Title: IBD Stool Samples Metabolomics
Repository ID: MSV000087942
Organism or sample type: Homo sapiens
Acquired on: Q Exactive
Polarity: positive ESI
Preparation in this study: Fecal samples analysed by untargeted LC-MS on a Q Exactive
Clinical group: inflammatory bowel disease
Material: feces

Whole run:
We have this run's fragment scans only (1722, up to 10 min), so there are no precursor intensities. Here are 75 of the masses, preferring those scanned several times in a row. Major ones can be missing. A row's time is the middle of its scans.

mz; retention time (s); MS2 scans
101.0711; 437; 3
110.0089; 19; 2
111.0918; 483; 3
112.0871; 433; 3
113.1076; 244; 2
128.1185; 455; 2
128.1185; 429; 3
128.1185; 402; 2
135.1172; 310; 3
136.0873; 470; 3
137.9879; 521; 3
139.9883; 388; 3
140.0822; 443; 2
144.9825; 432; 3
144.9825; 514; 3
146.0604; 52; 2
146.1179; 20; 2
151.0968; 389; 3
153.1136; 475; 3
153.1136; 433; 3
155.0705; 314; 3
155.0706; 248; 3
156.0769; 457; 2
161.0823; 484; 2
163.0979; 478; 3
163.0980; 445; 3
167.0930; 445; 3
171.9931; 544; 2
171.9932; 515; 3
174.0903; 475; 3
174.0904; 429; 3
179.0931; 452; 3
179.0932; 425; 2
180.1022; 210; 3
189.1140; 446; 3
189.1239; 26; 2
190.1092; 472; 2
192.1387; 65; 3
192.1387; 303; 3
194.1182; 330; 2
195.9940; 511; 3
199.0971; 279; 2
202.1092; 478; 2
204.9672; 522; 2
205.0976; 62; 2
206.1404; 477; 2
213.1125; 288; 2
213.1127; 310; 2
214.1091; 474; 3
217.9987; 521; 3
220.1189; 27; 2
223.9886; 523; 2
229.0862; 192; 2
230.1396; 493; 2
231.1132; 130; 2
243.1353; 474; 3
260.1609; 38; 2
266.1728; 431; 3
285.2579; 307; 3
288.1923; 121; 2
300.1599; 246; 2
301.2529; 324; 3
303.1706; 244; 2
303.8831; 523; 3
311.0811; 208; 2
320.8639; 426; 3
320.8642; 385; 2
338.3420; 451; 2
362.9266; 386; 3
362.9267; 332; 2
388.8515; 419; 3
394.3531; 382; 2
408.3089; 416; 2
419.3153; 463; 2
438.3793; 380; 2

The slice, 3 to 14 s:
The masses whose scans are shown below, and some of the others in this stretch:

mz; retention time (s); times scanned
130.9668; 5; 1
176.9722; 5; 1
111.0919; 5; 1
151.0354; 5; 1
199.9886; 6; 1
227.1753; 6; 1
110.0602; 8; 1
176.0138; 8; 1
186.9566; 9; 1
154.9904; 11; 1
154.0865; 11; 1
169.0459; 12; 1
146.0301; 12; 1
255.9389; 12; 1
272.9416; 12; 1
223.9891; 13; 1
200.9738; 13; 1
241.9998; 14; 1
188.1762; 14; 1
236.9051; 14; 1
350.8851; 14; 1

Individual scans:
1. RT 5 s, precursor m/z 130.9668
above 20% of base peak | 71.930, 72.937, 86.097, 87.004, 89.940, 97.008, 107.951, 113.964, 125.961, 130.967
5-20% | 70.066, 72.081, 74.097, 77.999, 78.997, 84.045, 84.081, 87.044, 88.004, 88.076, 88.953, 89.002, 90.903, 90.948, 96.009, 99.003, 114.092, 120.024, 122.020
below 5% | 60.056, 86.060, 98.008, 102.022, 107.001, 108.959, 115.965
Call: Likely iron adduct ion: FeC2H5NO2+.

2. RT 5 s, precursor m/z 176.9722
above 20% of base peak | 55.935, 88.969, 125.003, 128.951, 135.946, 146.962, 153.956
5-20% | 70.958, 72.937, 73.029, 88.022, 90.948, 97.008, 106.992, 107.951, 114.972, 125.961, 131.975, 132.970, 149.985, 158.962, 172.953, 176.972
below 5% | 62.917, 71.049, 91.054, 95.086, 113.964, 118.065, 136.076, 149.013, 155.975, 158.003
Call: Likely inorganic or metal-containing ion.

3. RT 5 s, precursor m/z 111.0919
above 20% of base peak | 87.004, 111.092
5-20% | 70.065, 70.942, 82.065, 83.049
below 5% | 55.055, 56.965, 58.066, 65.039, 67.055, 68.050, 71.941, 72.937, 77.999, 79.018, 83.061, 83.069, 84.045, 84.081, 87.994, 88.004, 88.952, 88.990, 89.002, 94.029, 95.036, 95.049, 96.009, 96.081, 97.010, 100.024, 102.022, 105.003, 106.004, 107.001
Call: Ion formula probably C6H11N2+. This spectrum alone may not be enough to confirm it.

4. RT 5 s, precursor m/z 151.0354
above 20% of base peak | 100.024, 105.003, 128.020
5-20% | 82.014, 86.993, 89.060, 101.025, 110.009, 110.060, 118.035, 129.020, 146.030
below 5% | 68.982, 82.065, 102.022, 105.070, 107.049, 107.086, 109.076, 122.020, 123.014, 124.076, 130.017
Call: Likely magnesium adduct ion: MgC5H7N2O2+.

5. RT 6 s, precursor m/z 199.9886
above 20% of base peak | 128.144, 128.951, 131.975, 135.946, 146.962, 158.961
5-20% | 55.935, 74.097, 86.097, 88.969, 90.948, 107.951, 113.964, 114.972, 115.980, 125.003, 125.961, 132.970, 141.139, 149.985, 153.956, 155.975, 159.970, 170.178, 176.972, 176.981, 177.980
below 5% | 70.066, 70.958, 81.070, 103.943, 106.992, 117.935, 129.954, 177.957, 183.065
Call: Likely inorganic or metal-containing ion.

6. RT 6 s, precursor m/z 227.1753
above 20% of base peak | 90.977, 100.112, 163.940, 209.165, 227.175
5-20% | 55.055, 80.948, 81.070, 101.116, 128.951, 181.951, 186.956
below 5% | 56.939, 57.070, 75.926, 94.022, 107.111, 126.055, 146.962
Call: Ion formula probably C12H23N2O2+.
Candidates for C12H22N2O2 [M+H]+, with the chance of each:
  1,8-diazacyclotetradecane-2,7-dione, O=C1CCCCC(=O)NCCCCCCN1: 0.24
  none of these: 0.76
Peaks:
  55.055 C4H7+
  81.070 C6H9+
  100.112 C6H14N+
  126.055 C6H8NO2+
  209.165 C12H21N2O+ (loss of H2O)
  227.175 C12H23N2O2+ precursor

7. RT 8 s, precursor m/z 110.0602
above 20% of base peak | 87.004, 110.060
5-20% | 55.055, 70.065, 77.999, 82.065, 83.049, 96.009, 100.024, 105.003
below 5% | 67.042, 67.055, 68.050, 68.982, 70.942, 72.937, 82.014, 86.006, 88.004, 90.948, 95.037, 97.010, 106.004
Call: Ion formula probably C6H8NO+. This scan alone may not settle the call.

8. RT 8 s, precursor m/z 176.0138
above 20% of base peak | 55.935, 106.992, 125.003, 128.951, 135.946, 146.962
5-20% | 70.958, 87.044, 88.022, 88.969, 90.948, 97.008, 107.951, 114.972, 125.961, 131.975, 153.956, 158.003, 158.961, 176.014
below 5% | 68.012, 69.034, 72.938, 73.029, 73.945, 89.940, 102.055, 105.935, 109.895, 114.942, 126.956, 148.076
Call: Likely inorganic or metal-containing ion.

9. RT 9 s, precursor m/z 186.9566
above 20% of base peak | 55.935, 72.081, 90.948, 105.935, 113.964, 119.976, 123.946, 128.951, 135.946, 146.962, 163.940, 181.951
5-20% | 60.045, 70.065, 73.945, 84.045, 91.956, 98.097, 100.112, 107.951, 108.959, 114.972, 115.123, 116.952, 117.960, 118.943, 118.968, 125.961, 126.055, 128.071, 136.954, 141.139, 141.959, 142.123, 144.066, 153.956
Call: Likely inorganic or metal-containing ion.

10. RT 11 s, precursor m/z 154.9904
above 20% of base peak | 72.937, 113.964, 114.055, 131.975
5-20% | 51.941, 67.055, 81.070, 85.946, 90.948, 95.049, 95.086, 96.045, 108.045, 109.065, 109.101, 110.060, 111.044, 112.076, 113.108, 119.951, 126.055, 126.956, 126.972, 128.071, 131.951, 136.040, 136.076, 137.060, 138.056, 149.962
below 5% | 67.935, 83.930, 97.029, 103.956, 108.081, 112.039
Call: Likely iron adduct ion: FeC4H7N2O+.

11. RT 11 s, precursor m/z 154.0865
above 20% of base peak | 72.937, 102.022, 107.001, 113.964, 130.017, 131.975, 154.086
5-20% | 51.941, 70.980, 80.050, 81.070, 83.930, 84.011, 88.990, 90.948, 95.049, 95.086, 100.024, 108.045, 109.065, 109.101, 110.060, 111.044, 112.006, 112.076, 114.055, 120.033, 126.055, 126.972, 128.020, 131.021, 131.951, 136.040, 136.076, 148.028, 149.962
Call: Ion formula probably C8H12NO2+. This scan alone may not settle the call. Much of the strong signal is not assigned to this ion.

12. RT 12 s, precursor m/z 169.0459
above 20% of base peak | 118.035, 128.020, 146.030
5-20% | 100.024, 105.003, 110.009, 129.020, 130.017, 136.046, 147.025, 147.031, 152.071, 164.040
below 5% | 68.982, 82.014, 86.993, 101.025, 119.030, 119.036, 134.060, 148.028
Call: Likely magnesium adduct ion: MgC5H9N2O3+. This scan alone may not settle the call.

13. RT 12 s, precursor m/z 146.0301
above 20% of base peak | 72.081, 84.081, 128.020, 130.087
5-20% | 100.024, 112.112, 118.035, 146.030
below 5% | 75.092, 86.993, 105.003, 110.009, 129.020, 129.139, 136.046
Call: Likely magnesium adduct ion: MgC3H8NO4+.

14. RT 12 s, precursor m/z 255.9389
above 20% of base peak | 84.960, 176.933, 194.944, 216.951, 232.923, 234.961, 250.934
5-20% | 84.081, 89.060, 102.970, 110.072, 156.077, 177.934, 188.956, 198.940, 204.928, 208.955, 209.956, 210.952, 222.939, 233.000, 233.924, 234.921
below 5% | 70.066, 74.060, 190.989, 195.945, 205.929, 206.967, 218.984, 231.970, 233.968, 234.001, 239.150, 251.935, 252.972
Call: Likely inorganic or metal-containing ion.

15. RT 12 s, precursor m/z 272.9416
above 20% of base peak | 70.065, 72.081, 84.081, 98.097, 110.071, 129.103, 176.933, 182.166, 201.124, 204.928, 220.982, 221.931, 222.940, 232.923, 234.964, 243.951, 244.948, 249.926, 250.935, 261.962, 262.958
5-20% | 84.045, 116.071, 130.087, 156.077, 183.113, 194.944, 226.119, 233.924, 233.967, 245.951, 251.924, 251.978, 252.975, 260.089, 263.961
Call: Likely inorganic or metal-containing ion.

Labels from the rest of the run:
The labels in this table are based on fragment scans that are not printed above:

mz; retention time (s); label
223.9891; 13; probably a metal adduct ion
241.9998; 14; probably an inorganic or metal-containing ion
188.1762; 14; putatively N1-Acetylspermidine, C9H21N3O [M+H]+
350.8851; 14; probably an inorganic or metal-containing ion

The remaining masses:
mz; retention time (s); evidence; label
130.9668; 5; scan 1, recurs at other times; probably an iron adduct ion (perhaps background, or a peak's tail)
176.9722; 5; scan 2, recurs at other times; probably an inorganic or metal-containing ion (perhaps background, or a peak's tail)
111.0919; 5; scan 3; tentatively C6H11N2+
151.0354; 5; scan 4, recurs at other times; probably a magnesium adduct ion (perhaps background, or a peak's tail)
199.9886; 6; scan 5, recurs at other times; probably an inorganic or metal-containing ion (perhaps background, or a peak's tail)
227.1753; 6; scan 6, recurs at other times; tentatively C12H23N2O2+ (perhaps background, or a peak's tail)
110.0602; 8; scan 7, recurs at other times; tentatively C6H8NO+ (perhaps background, or a peak's tail)
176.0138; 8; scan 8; probably an inorganic or metal-containing ion
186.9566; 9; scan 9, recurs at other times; probably an inorganic or metal-containing ion (perhaps background, or a peak's tail)
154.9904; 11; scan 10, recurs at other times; probably an iron adduct ion (perhaps background, or a peak's tail)
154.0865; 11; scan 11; tentatively C8H12NO2+ (the spectrum may be mixed)
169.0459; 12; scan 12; probably a magnesium adduct ion
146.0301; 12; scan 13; probably a magnesium adduct ion
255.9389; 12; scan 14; probably an inorganic or metal-containing ion
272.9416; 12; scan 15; probably an inorganic or metal-containing ion
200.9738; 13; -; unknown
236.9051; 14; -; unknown